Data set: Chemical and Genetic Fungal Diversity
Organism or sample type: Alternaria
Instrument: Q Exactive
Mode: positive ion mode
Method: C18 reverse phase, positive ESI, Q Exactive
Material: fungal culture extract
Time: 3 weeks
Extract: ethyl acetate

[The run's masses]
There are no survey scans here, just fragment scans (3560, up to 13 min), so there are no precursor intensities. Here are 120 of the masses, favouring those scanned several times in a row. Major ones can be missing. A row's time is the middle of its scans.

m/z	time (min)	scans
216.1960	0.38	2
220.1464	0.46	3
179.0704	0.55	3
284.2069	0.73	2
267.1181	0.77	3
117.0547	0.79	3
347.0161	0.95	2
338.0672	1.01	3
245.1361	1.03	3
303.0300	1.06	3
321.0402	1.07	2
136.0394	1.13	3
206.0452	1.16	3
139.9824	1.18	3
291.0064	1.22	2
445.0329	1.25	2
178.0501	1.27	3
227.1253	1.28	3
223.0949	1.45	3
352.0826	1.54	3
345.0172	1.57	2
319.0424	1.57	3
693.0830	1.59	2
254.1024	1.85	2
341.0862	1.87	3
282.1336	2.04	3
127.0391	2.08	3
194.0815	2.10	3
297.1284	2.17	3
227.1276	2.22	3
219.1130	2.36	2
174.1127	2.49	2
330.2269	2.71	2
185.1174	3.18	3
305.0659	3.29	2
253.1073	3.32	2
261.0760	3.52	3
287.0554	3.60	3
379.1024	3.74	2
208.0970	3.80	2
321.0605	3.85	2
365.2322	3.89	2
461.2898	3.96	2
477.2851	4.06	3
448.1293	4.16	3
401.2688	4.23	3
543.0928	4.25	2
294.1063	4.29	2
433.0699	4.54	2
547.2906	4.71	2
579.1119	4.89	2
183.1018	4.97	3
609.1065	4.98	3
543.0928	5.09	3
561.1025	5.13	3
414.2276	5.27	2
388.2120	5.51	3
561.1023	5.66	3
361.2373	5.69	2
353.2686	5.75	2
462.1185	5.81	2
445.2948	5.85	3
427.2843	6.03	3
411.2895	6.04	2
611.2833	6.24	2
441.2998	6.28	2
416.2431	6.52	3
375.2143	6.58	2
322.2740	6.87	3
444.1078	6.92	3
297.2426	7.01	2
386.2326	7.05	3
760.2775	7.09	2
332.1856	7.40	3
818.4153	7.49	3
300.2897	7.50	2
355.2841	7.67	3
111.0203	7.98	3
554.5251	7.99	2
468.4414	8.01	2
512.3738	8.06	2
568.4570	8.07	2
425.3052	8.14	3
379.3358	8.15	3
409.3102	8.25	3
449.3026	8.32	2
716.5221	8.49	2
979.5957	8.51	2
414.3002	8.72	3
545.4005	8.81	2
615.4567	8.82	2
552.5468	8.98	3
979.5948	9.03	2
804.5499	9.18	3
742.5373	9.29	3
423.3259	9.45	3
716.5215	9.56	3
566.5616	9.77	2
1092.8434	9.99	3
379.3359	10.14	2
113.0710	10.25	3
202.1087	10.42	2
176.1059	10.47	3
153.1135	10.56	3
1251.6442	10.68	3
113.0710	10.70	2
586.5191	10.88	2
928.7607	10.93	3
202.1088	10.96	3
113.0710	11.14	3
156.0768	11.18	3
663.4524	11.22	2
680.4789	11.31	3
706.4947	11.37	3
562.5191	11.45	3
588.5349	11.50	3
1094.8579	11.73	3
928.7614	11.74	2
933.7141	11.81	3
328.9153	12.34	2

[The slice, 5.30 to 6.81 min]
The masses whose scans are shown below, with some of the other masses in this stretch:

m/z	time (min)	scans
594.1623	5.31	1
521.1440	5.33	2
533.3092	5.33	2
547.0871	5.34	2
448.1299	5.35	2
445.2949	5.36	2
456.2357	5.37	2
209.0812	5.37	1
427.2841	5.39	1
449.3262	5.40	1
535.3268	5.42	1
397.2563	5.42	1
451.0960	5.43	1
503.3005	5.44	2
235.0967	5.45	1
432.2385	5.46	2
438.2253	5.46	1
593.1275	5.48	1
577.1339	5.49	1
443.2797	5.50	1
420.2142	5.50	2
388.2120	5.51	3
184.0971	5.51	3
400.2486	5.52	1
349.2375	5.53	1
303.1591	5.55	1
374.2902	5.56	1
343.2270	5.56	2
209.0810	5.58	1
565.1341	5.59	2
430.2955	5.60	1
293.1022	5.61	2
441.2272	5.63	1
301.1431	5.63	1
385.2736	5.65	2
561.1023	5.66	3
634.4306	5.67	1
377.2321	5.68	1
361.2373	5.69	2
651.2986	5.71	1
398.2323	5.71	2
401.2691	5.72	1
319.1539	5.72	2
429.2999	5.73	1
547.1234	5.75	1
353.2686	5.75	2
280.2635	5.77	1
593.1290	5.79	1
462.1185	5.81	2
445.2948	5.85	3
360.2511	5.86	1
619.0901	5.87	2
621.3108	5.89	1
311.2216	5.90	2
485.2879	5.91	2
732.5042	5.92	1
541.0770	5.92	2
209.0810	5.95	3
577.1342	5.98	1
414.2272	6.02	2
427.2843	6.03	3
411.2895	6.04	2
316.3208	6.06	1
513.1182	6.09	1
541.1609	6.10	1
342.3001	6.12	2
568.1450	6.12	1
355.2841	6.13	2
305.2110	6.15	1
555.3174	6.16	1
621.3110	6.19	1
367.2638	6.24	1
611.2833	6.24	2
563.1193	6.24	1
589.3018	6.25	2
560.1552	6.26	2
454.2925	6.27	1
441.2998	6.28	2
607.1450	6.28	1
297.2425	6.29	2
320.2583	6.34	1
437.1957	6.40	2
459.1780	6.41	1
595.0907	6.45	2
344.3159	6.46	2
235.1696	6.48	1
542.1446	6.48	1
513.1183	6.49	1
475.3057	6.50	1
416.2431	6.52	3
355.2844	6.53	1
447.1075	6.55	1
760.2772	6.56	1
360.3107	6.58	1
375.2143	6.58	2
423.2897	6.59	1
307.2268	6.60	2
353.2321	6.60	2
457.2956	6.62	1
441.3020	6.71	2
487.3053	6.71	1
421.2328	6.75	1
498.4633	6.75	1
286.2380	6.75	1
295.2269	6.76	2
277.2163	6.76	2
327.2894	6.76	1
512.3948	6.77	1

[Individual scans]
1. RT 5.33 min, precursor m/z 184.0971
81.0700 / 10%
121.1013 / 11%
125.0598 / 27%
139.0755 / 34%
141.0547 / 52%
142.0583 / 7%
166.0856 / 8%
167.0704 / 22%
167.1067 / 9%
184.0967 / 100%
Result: Ion C9H14NO3+, likely [M+H]+ of C9H13NO3; structure open.
Peak assignments:
m/z 184.0967 C9H14NO3+ (precursor)
m/z 167.0704 C9H11O3+ (loss of NH3)
m/z 166.0856 C9H12NO2+ (loss of H2O)
m/z 141.0547 C7H9O3+ (loss of C2H5N)
m/z 139.0755 C8H11O2+ (loss of CH3NO)
m/z 125.0598 C7H9O2+ (loss of C2H5NO)
m/z 81.0700 C6H9+ (loss of C3H5NO3)
Structure candidates for C9H13NO3 [M+H]+, most likely first:
3-Aipta, CC(=O)C1=C(O)C(C(C)C)NC1=O: 20%
not listed: 80%

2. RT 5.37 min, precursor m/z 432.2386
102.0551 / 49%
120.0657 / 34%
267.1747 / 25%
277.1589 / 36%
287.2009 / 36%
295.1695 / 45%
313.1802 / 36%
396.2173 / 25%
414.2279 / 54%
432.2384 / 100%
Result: Ion formula C24H34NO6+; adduct and structure open.
Peak assignments:
m/z 432.2384 C24H34NO6+ (precursor)
m/z 414.2279 C24H32NO5+ (loss of H2O)
m/z 396.2173 C24H30NO4+ (loss of 2 H2O)
m/z 313.1802 C20H25O3+ (loss of C4H9NO3)
m/z 295.1695 C20H23O2+ (loss of C4H11NO4)
m/z 287.2009 C19H27O2+ (loss of C5H7NO4)
m/z 267.1747 C19H23O+ (loss of C5H11NO5)
m/z 120.0657 C4H10NO3+
m/z 102.0551 C4H8NO2+

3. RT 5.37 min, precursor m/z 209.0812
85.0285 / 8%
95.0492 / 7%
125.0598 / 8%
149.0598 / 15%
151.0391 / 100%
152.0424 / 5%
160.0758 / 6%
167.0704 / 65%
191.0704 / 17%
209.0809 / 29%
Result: Ion formula C11H13O4+; adduct and structure open.
Peak assignments:
m/z 209.0809 C11H13O4+ (precursor)
m/z 191.0704 C11H11O3+ (loss of H2O)
m/z 167.0704 C9H11O3+ (loss of C2H2O)
m/z 151.0391 C8H7O3+ (loss of C3H6O)
m/z 149.0598 C9H9O2+ (loss of C2H4O2)
m/z 125.0598 C7H9O2+ (loss of C4H4O2)
m/z 95.0492 C6H7O+ (loss of C5H6O3)
m/z 85.0285 C4H5O2+ (loss of C7H8O2)

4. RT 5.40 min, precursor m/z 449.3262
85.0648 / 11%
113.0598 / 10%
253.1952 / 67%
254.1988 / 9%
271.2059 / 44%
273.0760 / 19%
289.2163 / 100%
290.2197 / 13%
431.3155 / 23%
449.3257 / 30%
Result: Ion C27H45O5+, likely [M+H]+ of C27H44O5; structure open. Class: Steroids and steroid derivatives.
Peak assignments:
m/z 449.3257 C27H45O5+ (precursor)
m/z 431.3155 C27H43O4+ (loss of H2O)
m/z 289.2163 C19H29O2+ (loss of C8H16O3)
m/z 271.2059 C19H27O+ (loss of C8H18O4)
m/z 113.0598 C6H9O2+
m/z 85.0648 C5H9O+

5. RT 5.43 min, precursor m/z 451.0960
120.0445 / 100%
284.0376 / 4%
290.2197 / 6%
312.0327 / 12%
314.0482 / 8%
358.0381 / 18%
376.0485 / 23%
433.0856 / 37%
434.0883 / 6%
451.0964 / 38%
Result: Ion C23H19N2O6S+, likely [M+H]+ of C23H18N2O6S; structure open.
Peak assignments:
m/z 451.0964 C23H19N2O6S+ (precursor)
m/z 433.0856 C23H17N2O5S+ (loss of H2O)
m/z 358.0381 C17H12NO6S+ (loss of C6H7N)
m/z 314.0482 C16H12NO4S+ (loss of C7H7NO2)
m/z 312.0327 C16H10NO4S+ (loss of C7H9NO2)
m/z 284.0376 C15H10NO3S+ (loss of C8H9NO3)
m/z 120.0445 C7H6NO+

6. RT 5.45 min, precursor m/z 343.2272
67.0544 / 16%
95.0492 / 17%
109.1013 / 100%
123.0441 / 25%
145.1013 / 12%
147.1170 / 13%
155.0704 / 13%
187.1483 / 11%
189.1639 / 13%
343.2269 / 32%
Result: Ion formula C22H31O3+; adduct and structure open. Class: Prenol lipids.
Peak assignments:
m/z 343.2269 C22H31O3+ (precursor)
m/z 189.1639 C14H21+ (loss of C8H10O3)
m/z 187.1483 C14H19+ (loss of C8H12O3)
m/z 155.0704 C8H11O3+ (loss of C14H20)
m/z 147.1170 C11H15+ (loss of C11H16O3)
m/z 145.1013 C11H13+ (loss of C11H18O3)
m/z 123.0441 C7H7O2+
m/z 109.1013 C8H13+
m/z 95.0492 C6H7O+
m/z 67.0544 C5H7+

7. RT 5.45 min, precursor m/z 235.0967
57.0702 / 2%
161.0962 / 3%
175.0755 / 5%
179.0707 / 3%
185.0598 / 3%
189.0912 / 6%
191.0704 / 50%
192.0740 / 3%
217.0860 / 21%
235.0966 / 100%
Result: Ion formula C13H15O4+; adduct and structure open.
Peak assignments:
m/z 235.0966 C13H15O4+ (precursor)
m/z 217.0860 C13H13O3+ (loss of H2O)
m/z 191.0704 C11H11O3+ (loss of C2H4O)
m/z 189.0912 C12H13O2+ (loss of CH2O2)
m/z 185.0598 C12H9O2+
m/z 179.0707 C10H11O3+ (loss of C3H4O)
m/z 175.0755 C11H11O2+ (loss of C2H4O2)
m/z 161.0962 C11H13O+ (loss of C2H2O3)

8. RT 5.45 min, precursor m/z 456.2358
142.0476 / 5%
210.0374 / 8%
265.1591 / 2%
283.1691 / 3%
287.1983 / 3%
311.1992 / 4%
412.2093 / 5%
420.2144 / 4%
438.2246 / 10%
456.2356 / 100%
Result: Ion C24H35NNaO6+, likely [M+Na]+ of C24H35NO6; structure open.
Peak assignments:
m/z 456.2356 C24H35NNaO6+ (precursor)
m/z 438.2246 C24H33NNaO5+ (loss of H2O)
m/z 412.2093 C22H31NNaO5+ (loss of C2H4O)
m/z 311.1992 C19H28NaO2+ (loss of C5H7NO4)
m/z 287.1983 C17H28NaO2+ (loss of C7H7NO4)
m/z 283.1691 C19H23O2+ (loss of C5H12NNaO4)
m/z 265.1591 C19H21O+
m/z 210.0374 C7H9NNaO5+
m/z 142.0476 C4H9NNaO3+

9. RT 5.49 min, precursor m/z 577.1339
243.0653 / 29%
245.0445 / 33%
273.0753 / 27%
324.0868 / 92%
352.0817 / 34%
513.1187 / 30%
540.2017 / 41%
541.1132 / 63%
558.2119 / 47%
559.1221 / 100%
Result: Ion C30H25O12+, likely [M+H]+ of C30H24O12; structure open.
Peak assignments:
m/z 559.1221 C30H23O11+ (loss of H2O)
m/z 541.1132 C30H21O10+ (loss of 2 H2O)
m/z 513.1187 C29H21O9+ (loss of CH2O2 + H2O)
m/z 273.0753 C15H13O5+
m/z 245.0445 C13H9O5+
m/z 243.0653 C14H11O4+

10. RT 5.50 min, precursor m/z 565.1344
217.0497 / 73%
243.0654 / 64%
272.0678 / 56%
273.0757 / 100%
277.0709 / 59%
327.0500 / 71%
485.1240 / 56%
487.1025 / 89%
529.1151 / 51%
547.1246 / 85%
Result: Ion C29H25O12+, likely [M+H]+ of C29H24O12; structure open.
Peak assignments:
m/z 547.1246 C29H23O11+ (loss of H2O)
m/z 487.1025 C27H19O9+ (loss of C2H6O3)
m/z 485.1240 C28H21O8+ (loss of CH4O4)
m/z 327.0500 C17H11O7+
m/z 277.0709 C14H13O6+
m/z 273.0757 C15H13O5+
m/z 272.0678 C15H12O5+•
m/z 243.0654 C14H11O4+
m/z 217.0497 C12H9O4+

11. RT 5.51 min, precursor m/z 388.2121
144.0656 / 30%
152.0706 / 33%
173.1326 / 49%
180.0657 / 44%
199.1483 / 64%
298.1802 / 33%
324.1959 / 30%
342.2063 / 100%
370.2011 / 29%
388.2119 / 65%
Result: Ion formula C22H30NO5+; adduct and structure open.
Peak assignments:
m/z 388.2119 C22H30NO5+ (precursor)
m/z 370.2011 C22H28NO4+ (loss of H2O)
m/z 342.2063 C21H28NO3+ (loss of CH2O2)
m/z 324.1959 C21H26NO2+ (loss of CH2O2 + H2O)
m/z 298.1802 C19H24NO2+ (loss of C3H6O3)
m/z 199.1483 C15H19+ (loss of C7H11NO5)
m/z 180.0657 C9H10NO3+
m/z 173.1326 C13H17+
m/z 152.0706 C8H10NO2+
m/z 144.0656 C6H10NO3+

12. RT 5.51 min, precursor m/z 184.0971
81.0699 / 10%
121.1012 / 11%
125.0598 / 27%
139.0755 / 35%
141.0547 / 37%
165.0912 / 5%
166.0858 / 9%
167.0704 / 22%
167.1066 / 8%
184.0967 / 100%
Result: Ion formula C9H14NO3+; adduct and structure open.
Peak assignments:
m/z 184.0967 C9H14NO3+ (precursor)
m/z 167.0704 C9H11O3+ (loss of NH3)
m/z 166.0858 C9H12NO2+ (loss of H2O)
m/z 141.0547 C7H9O3+ (loss of C2H5N)
m/z 139.0755 C8H11O2+ (loss of CH3NO)
m/z 125.0598 C7H9O2+ (loss of C2H5NO)
m/z 81.0699 C6H9+ (loss of C3H5NO3)

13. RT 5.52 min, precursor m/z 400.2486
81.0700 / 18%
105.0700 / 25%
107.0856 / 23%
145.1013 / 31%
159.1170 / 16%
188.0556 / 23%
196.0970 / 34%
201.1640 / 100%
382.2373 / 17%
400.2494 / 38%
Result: Tentative: Altersetin (C24H33NO4, [M+H]+), OC(=C1C(=O)C(C(C)O)N=C1O)C1(C)C(C=CC=CC)C=CC2CC(C)CCC21, or a close isomer. Ambiguous: CC=CC=CC1C=CC2CC(C)CCC2C1(C)C(=O)c1c(O)[nH]c(C(C)O)c1O fits too. Class: Pyrrolines.
Peak assignments:
m/z 400.2494 C24H34NO4+ (precursor)
m/z 382.2373 C24H32NO3+ (loss of H2O)
m/z 201.1640 C15H21+ (loss of C9H13NO4)
m/z 196.0970 C10H14NO3+
m/z 159.1170 C12H15+
m/z 145.1013 C11H13+
m/z 107.0856 C8H11+
m/z 105.0700 C8H9+
m/z 81.0700 C6H9+

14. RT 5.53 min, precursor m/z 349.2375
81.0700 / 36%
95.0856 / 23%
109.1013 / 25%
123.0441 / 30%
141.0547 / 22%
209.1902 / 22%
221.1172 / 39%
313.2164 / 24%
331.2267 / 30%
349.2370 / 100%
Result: Ion formula C21H33O4+; adduct and structure open. Class: Prenol lipids.
Peak assignments:
m/z 349.2370 C21H33O4+ (precursor)
m/z 331.2267 C21H31O3+ (loss of H2O)
m/z 313.2164 C21H29O2+ (loss of 2 H2O)
m/z 221.1172 C13H17O3+ (loss of C8H16O)
m/z 209.1902 C14H25O+ (loss of C7H8O3)
m/z 141.0547 C7H9O3+
m/z 123.0441 C7H7O2+
m/z 109.1013 C8H13+
m/z 95.0856 C7H11+
m/z 81.0700 C6H9+

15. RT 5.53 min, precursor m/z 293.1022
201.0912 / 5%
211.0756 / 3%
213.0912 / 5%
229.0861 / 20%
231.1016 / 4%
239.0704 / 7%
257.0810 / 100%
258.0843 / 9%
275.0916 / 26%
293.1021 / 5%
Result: Neutral formula C15H16O6 ([M+H]+); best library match Altenuene, SMILES CC12CC(O)C(O)C=C1c1cc(OC)cc(O)c1C(=O)O2. Belongs to Benzopyrans.
Peak assignments:
m/z 293.1021 C15H17O6+ (precursor)
m/z 275.0916 C15H15O5+ (loss of H2O)
m/z 257.0810 C15H13O4+ (loss of 2 H2O)
m/z 239.0704 C15H11O3+ (loss of 3 H2O)
m/z 231.1016 C14H15O3+ (loss of CH2O3)
m/z 229.0861 C14H13O3+ (loss of CH2O2 + H2O)
m/z 213.0912 C14H13O2+ (loss of CH4O4)
m/z 211.0756 C14H11O2+
m/z 201.0912 C13H13O2+ (loss of C2H4O4)

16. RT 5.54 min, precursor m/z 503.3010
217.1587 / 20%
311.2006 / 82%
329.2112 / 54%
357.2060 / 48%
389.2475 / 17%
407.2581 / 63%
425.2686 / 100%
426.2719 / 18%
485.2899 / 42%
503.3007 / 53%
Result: Ion formula C29H43O7+; adduct and structure open.
Peak assignments:
m/z 503.3007 C29H43O7+ (precursor)
m/z 485.2899 C29H41O6+ (loss of H2O)
m/z 425.2686 C27H37O4+ (loss of C2H6O3)
m/z 407.2581 C27H35O3+
m/z 389.2475 C27H33O2+
m/z 357.2060 C22H29O4+ (loss of C7H14O3)
m/z 329.2112 C21H29O3+ (loss of C8H14O4)
m/z 311.2006 C21H27O2+ (loss of C8H16O5)
m/z 217.1587 C15H21O+

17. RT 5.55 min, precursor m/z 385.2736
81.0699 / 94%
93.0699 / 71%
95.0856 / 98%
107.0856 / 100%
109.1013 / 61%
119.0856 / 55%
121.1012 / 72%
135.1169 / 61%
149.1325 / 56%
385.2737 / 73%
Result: Ion formula C25H37O3+; adduct and structure open. Class: Prenol lipids.
Peak assignments:
m/z 385.2737 C25H37O3+ (precursor)
m/z 149.1325 C11H17+
m/z 135.1169 C10H15+
m/z 121.1012 C9H13+
m/z 119.0856 C9H11+
m/z 109.1013 C8H13+
m/z 107.0856 C8H11+
m/z 95.0856 C7H11+
m/z 93.0699 C7H9+
m/z 81.0699 C6H9+

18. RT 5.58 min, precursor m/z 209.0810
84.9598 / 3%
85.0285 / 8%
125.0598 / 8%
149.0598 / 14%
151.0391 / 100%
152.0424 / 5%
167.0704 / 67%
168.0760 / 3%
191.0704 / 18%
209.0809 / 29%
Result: Ion formula C11H13O4+; adduct and structure open.
Peak assignments:
m/z 209.0809 C11H13O4+ (precursor)
m/z 191.0704 C11H11O3+ (loss of H2O)
m/z 167.0704 C9H11O3+ (loss of C2H2O)
m/z 151.0391 C8H7O3+ (loss of C3H6O)
m/z 149.0598 C9H9O2+ (loss of C2H4O2)
m/z 125.0598 C7H9O2+ (loss of C4H4O2)
m/z 85.0285 C4H5O2+ (loss of C7H8O2)

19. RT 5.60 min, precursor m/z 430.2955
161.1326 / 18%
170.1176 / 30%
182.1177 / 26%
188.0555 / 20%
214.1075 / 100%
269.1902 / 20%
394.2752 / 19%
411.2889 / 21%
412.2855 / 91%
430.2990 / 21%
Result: Level 3: C26H39NO4 | [M+H]+ | CCC(C)c1c(O)c(C(=O)C2C3C(C)CC(C)CC3C=CC2C2(C)OC2C)c(O)n1C or isomer.
Peak assignments:
m/z 430.2990 C26H40NO4+ (precursor)
m/z 412.2855 C26H38NO3+ (loss of H2O)
m/z 394.2752 C26H36NO2+ (loss of 2 H2O)
m/z 214.1075 C10H16NO4+
m/z 182.1177 C10H16NO2+
m/z 170.1176 C9H16NO2+
m/z 161.1326 C12H17+

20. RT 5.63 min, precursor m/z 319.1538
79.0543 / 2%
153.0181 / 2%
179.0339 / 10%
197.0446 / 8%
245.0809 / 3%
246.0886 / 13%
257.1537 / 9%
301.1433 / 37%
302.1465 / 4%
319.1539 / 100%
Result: Ion formula C18H23O5+; adduct and structure open.
Peak assignments:
m/z 319.1539 C18H23O5+ (precursor)
m/z 301.1433 C18H21O4+ (loss of H2O)
m/z 257.1537 C17H21O2+ (loss of CH2O3)
m/z 246.0886 C14H14O4+•
m/z 245.0809 C14H13O4+ (loss of C4H10O)
m/z 197.0446 C9H9O5+ (loss of C9H14)
m/z 179.0339 C9H7O4+ (loss of C9H16O)
m/z 153.0181 C7H5O4+ (loss of C11H18O)
m/z 79.0543 C6H7+

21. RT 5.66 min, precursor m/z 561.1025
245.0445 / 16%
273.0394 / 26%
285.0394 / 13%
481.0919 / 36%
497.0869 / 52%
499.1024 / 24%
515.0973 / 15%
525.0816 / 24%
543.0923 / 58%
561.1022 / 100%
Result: Ion formula C29H21O12+; adduct and structure open.
Peak assignments:
m/z 561.1022 C29H21O12+ (precursor)
m/z 543.0923 C29H19O11+ (loss of H2O)
m/z 525.0816 C29H17O10+ (loss of 2 H2O)
m/z 515.0973 C28H19O10+ (loss of CH2O2)
m/z 499.1024 C28H19O9+ (loss of CH2O3)
m/z 497.0869 C28H17O9+ (loss of CH2O2 + H2O)
m/z 481.0919 C28H17O8+ (loss of CH4O4)
m/z 285.0394 C15H9O6+
m/z 273.0394 C14H9O6+
m/z 245.0445 C13H9O5+

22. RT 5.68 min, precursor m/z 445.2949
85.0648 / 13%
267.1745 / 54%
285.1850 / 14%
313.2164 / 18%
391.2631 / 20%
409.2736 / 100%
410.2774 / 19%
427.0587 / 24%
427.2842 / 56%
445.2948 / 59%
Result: Ion formula C27H41O5+; adduct and structure open.
Peak assignments:
m/z 445.2948 C27H41O5+ (precursor)
m/z 427.2842 C27H39O4+ (loss of H2O)
m/z 409.2736 C27H37O3+ (loss of 2 H2O)
m/z 391.2631 C27H35O2+ (loss of 3 H2O)
m/z 313.2164 C21H29O2+ (loss of C6H12O3)
m/z 285.1850 C19H25O2+ (loss of C8H16O3)
m/z 267.1745 C19H23O+ (loss of C8H18O4)
m/z 85.0648 C5H9O+

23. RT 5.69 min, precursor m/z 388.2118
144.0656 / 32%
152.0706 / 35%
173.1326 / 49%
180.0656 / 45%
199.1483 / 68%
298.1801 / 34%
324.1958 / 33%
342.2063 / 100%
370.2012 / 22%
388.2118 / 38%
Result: Ion formula C22H30NO5+; adduct and structure open.
Peak assignments:
m/z 388.2118 C22H30NO5+ (precursor)
m/z 370.2012 C22H28NO4+ (loss of H2O)
m/z 342.2063 C21H28NO3+ (loss of CH2O2)
m/z 324.1958 C21H26NO2+ (loss of CH2O2 + H2O)
m/z 298.1801 C19H24NO2+ (loss of C3H6O3)
m/z 199.1483 C15H19+ (loss of C7H11NO5)
m/z 180.0656 C9H10NO3+
m/z 173.1326 C13H17+
m/z 152.0706 C8H10NO2+
m/z 144.0656 C6H10NO3+

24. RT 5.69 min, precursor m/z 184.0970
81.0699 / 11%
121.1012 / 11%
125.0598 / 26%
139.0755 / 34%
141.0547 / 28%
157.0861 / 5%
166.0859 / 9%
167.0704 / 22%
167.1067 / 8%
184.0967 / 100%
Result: Ion C9H14NO3+, likely [M+H]+ of C9H13NO3; structure open.
Peak assignments:
m/z 184.0967 C9H14NO3+ (precursor)
m/z 167.0704 C9H11O3+ (loss of NH3)
m/z 166.0859 C9H12NO2+ (loss of H2O)
m/z 157.0861 C8H13O3+ (loss of HCN)
m/z 141.0547 C7H9O3+ (loss of C2H5N)
m/z 139.0755 C8H11O2+ (loss of CH3NO)
m/z 125.0598 C7H9O2+ (loss of C2H5NO)
m/z 81.0699 C6H9+ (loss of C3H5NO3)
Structure candidates for C9H13NO3 [M+H]+, most likely first:
3-Aipta, CC(=O)C1=C(O)C(C(C)C)NC1=O: 20%
not listed: 80%

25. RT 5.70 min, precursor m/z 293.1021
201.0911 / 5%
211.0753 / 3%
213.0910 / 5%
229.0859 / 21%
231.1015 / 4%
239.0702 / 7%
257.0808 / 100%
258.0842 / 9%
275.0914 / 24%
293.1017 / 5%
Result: Altenuene, C15H16O6, [M+H]+, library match (level 2). SMILES COc1cc(O)c2c(c1)C1=CC(O)C(O)CC1(C)OC2=O. Belongs to Organoheterocyclic compounds > Benzopyrans.
Peak assignments:
m/z 293.1017 C15H17O6+ (precursor)
m/z 275.0914 C15H15O5+ (loss of H2O)
m/z 257.0808 C15H13O4+ (loss of 2 H2O)
m/z 239.0702 C15H11O3+ (loss of 3 H2O)
m/z 231.1015 C14H15O3+ (loss of CH2O3)
m/z 229.0859 C14H13O3+ (loss of CH2O2 + H2O)
m/z 213.0910 C14H13O2+ (loss of CH4O4)
m/z 211.0753 C14H11O2+
m/z 201.0911 C13H13O2+ (loss of C2H4O4)

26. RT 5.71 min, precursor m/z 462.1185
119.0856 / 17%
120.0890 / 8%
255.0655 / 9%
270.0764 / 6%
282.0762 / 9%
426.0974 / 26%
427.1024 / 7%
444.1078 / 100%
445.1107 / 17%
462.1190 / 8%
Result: Ion C25H20NO8+, likely [M+H]+ of C25H19NO8; structure open.
Peak assignments:
m/z 462.1190 C25H20NO8+ (precursor)
m/z 444.1078 C25H18NO7+ (loss of H2O)
m/z 426.0974 C25H16NO6+ (loss of 2 H2O)
m/z 282.0762 C16H12NO4+ (loss of C9H8O4)
m/z 270.0764 C15H12NO4+ (loss of C10H8O4)
m/z 255.0655 C15H11O4+
m/z 119.0856 C9H11+

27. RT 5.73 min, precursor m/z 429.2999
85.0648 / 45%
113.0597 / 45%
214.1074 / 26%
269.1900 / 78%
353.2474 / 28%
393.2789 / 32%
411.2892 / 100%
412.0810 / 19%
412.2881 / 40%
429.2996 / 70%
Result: Ion formula C27H41O4+; adduct and structure open. Class: Steroids and steroid derivatives.
Peak assignments:
m/z 429.2996 C27H41O4+ (precursor)
m/z 411.2892 C27H39O3+ (loss of H2O)
m/z 393.2789 C27H37O2+ (loss of 2 H2O)
m/z 353.2474 C24H33O2+ (loss of C3H8O2)
m/z 269.1900 C19H25O+ (loss of C8H16O3)
m/z 113.0597 C6H9O2+
m/z 85.0648 C5H9O+

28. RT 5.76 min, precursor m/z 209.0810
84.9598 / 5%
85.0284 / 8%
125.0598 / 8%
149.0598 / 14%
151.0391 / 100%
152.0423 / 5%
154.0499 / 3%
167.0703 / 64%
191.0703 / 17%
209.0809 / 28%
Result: Ion formula C11H13O4+; adduct and structure open.
Peak assignments:
m/z 209.0809 C11H13O4+ (precursor)
m/z 191.0703 C11H11O3+ (loss of H2O)
m/z 167.0703 C9H11O3+ (loss of C2H2O)
m/z 151.0391 C8H7O3+ (loss of C3H6O)
m/z 149.0598 C9H9O2+ (loss of C2H4O2)
m/z 125.0598 C7H9O2+ (loss of C4H4O2)
m/z 85.0284 C4H5O2+ (loss of C7H8O2)

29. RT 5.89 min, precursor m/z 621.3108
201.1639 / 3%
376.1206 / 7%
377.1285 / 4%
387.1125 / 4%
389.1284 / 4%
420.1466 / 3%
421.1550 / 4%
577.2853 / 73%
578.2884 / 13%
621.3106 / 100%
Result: Candidate ion formulas, none certain: C34H45N4O5S+ 0.15. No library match.

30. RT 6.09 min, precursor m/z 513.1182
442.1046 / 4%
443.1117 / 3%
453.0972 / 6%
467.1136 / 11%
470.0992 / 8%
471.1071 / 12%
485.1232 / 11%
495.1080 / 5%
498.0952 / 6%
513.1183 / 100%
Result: Ion formula C29H21O9+; adduct and structure open.
Peak assignments:
m/z 513.1183 C29H21O9+ (precursor)
m/z 498.0952 C28H18O9+•
m/z 495.1080 C29H19O8+ (loss of H2O)
m/z 485.1232 C28H21O8+ (loss of CO)
m/z 471.1071 C27H19O8+ (loss of C2H2O)
m/z 470.0992 C27H18O8+•
m/z 467.1136 C28H19O7+ (loss of CH2O2)
m/z 453.0972 C27H17O7+ (loss of C2H4O2)
m/z 443.1117 C26H19O7+ (loss of C3H2O2)
m/z 442.1046 C26H18O7+•

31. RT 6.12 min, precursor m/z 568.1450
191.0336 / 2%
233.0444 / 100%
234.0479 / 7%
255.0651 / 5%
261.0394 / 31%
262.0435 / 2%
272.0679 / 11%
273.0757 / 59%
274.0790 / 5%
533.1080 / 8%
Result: Tentative composition C28H26NO12+.
Peak assignments:
m/z 533.1080 C28H21O11+ (loss of H2O + NH3)
m/z 273.0757 C15H13O5+
m/z 272.0679 C15H12O5+•
m/z 261.0394 C13H9O6+
m/z 255.0651 C15H11O4+
m/z 233.0444 C12H9O5+

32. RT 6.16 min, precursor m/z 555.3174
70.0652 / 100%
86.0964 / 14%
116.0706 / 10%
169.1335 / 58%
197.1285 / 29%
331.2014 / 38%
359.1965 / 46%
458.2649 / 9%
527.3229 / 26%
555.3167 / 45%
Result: Ion C30H43N4O6+, likely [M+H]+ of C30H42N4O6; structure open. Class: Peptidomimetics.
Peak assignments:
m/z 555.3167 C30H43N4O6+ (precursor)
m/z 527.3229 C29H43N4O5+ (loss of CO)
m/z 458.2649 C25H36N3O5+ (loss of C5H7NO)
m/z 359.1965 C20H27N2O4+ (loss of C10H16N2O2)
m/z 331.2014 C19H27N2O3+
m/z 197.1285 C10H17N2O2+
m/z 169.1335 C9H17N2O+
m/z 116.0706 C5H10NO2+
m/z 86.0964 C5H12N+
m/z 70.0652 C4H8N+

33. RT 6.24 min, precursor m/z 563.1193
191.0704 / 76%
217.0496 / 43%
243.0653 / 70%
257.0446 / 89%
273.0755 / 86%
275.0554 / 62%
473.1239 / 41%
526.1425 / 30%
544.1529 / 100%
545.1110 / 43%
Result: No confident formula. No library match.

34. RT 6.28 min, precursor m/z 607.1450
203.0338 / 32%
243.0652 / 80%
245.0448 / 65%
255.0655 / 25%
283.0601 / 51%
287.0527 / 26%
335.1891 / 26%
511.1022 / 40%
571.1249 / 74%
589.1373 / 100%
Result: Ion C31H27O13+, likely [M+H]+ of C31H26O13; structure open.
Peak assignments:
m/z 571.1249 C31H23O11+ (loss of 2 H2O)
m/z 511.1022 C29H19O9+
m/z 283.0601 C16H11O5+
m/z 255.0655 C15H11O4+
m/z 245.0448 C13H9O5+
m/z 243.0652 C14H11O4+
m/z 203.0338 C11H7O4+

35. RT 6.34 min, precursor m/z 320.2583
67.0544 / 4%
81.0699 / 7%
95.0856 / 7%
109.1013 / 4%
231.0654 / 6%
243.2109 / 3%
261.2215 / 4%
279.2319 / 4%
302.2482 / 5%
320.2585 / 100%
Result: Ion formula C20H34NO2+; adduct and structure open.
Peak assignments:
m/z 320.2585 C20H34NO2+ (precursor)
m/z 302.2482 C20H32NO+ (loss of H2O)
m/z 279.2319 C18H31O2+ (loss of C2H3N)
m/z 261.2215 C18H29O+ (loss of C2H5NO)
m/z 243.2109 C18H27+ (loss of C2H7NO2)
m/z 109.1013 C8H13+
m/z 95.0856 C7H11+
m/z 81.0699 C6H9+
m/z 67.0544 C5H7+

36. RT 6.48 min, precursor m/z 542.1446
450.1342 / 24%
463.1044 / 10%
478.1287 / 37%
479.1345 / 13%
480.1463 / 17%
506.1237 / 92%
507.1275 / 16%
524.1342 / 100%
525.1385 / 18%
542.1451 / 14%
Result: Ion C30H24NO9+, likely [M+H]+ of C30H23NO9; structure open.
Peak assignments:
m/z 542.1451 C30H24NO9+ (precursor)
m/z 524.1342 C30H22NO8+ (loss of H2O)
m/z 506.1237 C30H20NO7+ (loss of 2 H2O)
m/z 478.1287 C29H20NO6+ (loss of CH2O2 + H2O)
m/z 463.1044 C28H17NO6+•
m/z 450.1342 C28H20NO5+ (loss of C2H4O4)
Structure candidates for C30H23NO9 [M+H]+, most likely first:
CC=CC=Cc1cc2cc3c(c(O)c2c(=O)[nH]1)C1(CC3)C(=O)c2c(O)c3c(c(O)c2C1O)C(=O)C=C(OC)C3=O: 21%
COC1=C(C(=O)O)C(C)C2(O)C3Nc4c(cc(O)c5c4C(=O)c4c(O)ccc(O)c4C5=O)C2C1c1ccccc13: 6%
not listed: 73%

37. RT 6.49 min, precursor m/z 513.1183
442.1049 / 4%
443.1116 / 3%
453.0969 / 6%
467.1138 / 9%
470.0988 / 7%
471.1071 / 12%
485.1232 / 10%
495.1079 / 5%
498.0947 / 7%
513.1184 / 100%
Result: Ion formula C29H21O9+; adduct and structure open.
Peak assignments:
m/z 513.1184 C29H21O9+ (precursor)
m/z 498.0947 C28H18O9+•
m/z 495.1079 C29H19O8+ (loss of H2O)
m/z 485.1232 C28H21O8+ (loss of CO)
m/z 471.1071 C27H19O8+ (loss of C2H2O)
m/z 470.0988 C27H18O8+•
m/z 467.1138 C28H19O7+ (loss of CH2O2)
m/z 453.0969 C27H17O7+ (loss of C2H4O2)
m/z 443.1116 C26H19O7+ (loss of C3H2O2)
m/z 442.1049 C26H18O7+•

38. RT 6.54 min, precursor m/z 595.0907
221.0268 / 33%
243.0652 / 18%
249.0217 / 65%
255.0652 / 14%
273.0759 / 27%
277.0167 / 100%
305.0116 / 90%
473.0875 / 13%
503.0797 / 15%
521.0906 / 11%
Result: Mass differences fit C2H2O3 to 521.0906. No confident formula. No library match.

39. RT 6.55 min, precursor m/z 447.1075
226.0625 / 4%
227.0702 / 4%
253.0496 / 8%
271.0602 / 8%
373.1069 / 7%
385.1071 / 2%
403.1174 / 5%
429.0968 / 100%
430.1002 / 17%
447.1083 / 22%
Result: Ion formula C25H19O8+; adduct and structure open.
Peak assignments:
m/z 447.1083 C25H19O8+ (precursor)
m/z 429.0968 C25H17O7+ (loss of H2O)
m/z 403.1174 C24H19O6+ (loss of CO2)
m/z 373.1069 C23H17O5+ (loss of C2H2O3)
m/z 271.0602 C15H11O5+ (loss of C10H8O3)
m/z 253.0496 C15H9O4+ (loss of C10H10O4)
m/z 227.0702 C14H11O3+

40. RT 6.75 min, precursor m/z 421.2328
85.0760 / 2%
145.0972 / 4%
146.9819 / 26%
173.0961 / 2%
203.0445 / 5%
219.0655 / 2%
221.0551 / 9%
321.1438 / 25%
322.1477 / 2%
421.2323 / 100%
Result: Ion C18H39NaO7P+, likely [M+Na]+ of C18H39O7P; structure open. Class: Organic phosphoric acids and derivatives.
Peak assignments:
m/z 421.2323 C18H39NaO7P+ (precursor)
m/z 321.1438 C12H27NaO6P+ (loss of C6H12O)
m/z 221.0551 C6H15NaO5P+
m/z 203.0445 C6H13NaO4P+
m/z 173.0961 C12H13O+
m/z 146.9819 C2H5NaO4P+
Structure candidates for C18H39O7P [M+Na]+, most likely first:
Tri(butoxyethyl)phosphate, CCCCOCCOP(=O)(OCCOCCCC)OCCOCCCC: 16%
not listed: 84%

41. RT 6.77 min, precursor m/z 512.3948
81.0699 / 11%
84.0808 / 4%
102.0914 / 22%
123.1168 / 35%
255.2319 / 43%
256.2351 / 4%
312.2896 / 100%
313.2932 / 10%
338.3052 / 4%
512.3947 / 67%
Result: Tentative composition C29H54NO6+.
Peak assignments:
m/z 512.3947 C29H54NO6+ (precursor)
m/z 338.3052 C21H40NO2+ (loss of C8H14O4)
m/z 312.2896 C19H38NO2+
m/z 255.2319 C16H31O2+
m/z 123.1168 C9H15+
m/z 102.0914 C5H12NO+
m/z 84.0808 C5H10N+
m/z 81.0699 C6H9+

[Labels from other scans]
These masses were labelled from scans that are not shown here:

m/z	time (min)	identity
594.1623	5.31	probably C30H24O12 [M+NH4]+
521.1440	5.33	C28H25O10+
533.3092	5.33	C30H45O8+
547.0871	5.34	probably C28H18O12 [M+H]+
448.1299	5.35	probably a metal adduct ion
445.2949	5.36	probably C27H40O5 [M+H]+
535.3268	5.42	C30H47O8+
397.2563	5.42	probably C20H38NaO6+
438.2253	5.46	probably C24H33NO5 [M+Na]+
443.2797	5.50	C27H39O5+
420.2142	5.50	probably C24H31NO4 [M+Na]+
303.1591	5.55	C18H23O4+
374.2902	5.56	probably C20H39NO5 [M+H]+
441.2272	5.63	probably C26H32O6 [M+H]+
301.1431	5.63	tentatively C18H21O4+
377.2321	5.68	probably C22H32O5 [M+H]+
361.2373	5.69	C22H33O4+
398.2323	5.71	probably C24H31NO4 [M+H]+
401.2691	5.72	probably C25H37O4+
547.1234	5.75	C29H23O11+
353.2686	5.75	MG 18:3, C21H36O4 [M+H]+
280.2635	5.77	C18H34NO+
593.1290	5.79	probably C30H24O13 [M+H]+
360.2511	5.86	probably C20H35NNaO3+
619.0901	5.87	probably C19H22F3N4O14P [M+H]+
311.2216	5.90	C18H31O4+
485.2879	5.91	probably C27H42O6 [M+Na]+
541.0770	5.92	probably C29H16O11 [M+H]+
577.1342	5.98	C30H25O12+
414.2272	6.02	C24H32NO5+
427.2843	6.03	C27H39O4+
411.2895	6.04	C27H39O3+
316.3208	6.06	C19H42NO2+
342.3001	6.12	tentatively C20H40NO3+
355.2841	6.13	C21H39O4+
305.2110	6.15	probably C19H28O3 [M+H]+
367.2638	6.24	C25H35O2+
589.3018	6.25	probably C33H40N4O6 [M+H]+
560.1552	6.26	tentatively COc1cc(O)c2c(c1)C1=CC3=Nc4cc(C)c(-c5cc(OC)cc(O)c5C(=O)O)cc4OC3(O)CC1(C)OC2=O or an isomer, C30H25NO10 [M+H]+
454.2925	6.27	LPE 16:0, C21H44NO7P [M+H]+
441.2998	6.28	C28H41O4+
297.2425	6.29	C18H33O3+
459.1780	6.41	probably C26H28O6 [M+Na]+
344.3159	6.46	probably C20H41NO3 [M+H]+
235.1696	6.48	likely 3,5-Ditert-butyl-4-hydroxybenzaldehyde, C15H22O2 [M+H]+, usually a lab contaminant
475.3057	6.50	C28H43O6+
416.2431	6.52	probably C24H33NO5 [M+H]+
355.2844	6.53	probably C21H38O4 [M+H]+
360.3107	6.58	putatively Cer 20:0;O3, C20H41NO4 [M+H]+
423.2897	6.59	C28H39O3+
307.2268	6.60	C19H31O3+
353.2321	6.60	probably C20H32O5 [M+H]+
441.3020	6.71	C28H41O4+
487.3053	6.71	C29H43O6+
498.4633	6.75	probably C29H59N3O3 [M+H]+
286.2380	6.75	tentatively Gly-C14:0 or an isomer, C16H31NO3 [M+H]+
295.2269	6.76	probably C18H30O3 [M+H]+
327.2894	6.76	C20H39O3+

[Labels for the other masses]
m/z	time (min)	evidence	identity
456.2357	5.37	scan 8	probably C24H35NO6 [M+Na]+
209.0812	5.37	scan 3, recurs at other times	C11H13O4+ (perhaps background, or a peak's tail)
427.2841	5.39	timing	probably [M+H-H2O]+ of the molecule that gives 445.2949 (C27H40O5)
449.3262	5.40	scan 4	probably C27H44O5 [M+H]+
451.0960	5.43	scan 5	probably C23H18N2O6S [M+H]+
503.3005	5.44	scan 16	C29H43O7+
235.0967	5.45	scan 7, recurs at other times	C13H15O4+ (perhaps background, or a peak's tail)
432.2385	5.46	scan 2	C24H34NO6+
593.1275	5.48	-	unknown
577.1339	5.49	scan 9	probably C30H24O12 [M+H]+
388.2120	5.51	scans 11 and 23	C22H30NO5+
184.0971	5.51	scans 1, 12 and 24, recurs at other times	probably C9H13NO3 [M+H]+ (perhaps background, or a peak's tail)
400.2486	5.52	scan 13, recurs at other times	tentatively Altersetin or an isomer, C24H33NO4 [M+H]+ (perhaps background, or a peak's tail)
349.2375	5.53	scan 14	C21H33O4+
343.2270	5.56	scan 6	C22H31O3+
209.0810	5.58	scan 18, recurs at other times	C11H13O4+ (perhaps background, or a peak's tail)
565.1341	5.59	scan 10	probably C29H24O12 [M+H]+
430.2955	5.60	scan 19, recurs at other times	tentatively CCC(C)c1c(O)c(C(=O)C2C3C(C)CC(C)CC3C=CC2C2(C)OC2C)c(O)n1C or an isomer, C26H39NO4 [M+H]+ (perhaps background, or a peak's tail)
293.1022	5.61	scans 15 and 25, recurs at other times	putatively Altenuene, C15H16O6 [M+H]+ (perhaps background, or a peak's tail)
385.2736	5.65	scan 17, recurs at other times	C25H37O3+ (perhaps background, or a peak's tail)
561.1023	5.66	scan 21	C29H21O12+
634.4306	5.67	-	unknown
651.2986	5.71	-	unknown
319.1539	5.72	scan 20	C18H23O5+
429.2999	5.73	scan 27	C27H41O4+
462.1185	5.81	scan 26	probably C25H19NO8 [M+H]+
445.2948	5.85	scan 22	C27H41O5+
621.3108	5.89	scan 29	unknown
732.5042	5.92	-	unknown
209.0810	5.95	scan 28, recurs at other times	C11H13O4+ (perhaps background, or a peak's tail)
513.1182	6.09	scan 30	C29H21O9+
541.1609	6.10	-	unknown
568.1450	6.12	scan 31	tentatively C28H26NO12+
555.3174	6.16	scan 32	probably C30H42N4O6 [M+H]+
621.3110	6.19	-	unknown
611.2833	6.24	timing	probably [M+Na]+ of the molecule that gives 589.3018 (C33H40N4O6)
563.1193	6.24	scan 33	unknown
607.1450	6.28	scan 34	probably C31H26O13 [M+H]+
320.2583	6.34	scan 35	C20H34NO2+
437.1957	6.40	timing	probably [M+H]+ of the molecule that gives 459.1780 (C26H28O6)
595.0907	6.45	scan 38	unknown
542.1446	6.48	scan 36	probably C30H23NO9 [M+H]+
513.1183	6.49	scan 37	C29H21O9+
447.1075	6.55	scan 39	C25H19O8+
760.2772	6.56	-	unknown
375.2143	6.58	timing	probably [M+Na]+ of the molecule that gives 353.2321 (C20H32O5)
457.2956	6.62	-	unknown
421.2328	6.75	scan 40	probably C18H39O7P [M+Na]+
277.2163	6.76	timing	probably [M+H-H2O]+ of the molecule that gives 295.2269 (C18H30O3)
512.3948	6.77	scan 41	tentatively C29H54NO6+

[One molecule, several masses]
- At 5.36 min, 2 masses probably come from one molecule, C27H40O5: 445.2949 [M+H]+ and 427.2841 [M+H-H2O]+.
- At 6.25 min, 2 masses probably come from one molecule, C33H40N4O6: 589.3018 [M+H]+ and 611.2833 [M+Na]+.
- At 6.41 min, 2 masses probably come from one molecule, C26H28O6: 459.1780 [M+Na]+ and 437.1957 [M+H]+.
- At 6.60 min, 2 masses probably come from one molecule, C20H32O5: 353.2321 [M+H]+ and 375.2143 [M+Na]+.
- At 6.76 min, 2 masses probably come from one molecule, C18H30O3: 295.2269 [M+H]+ and 277.2163 [M+H-H2O]+.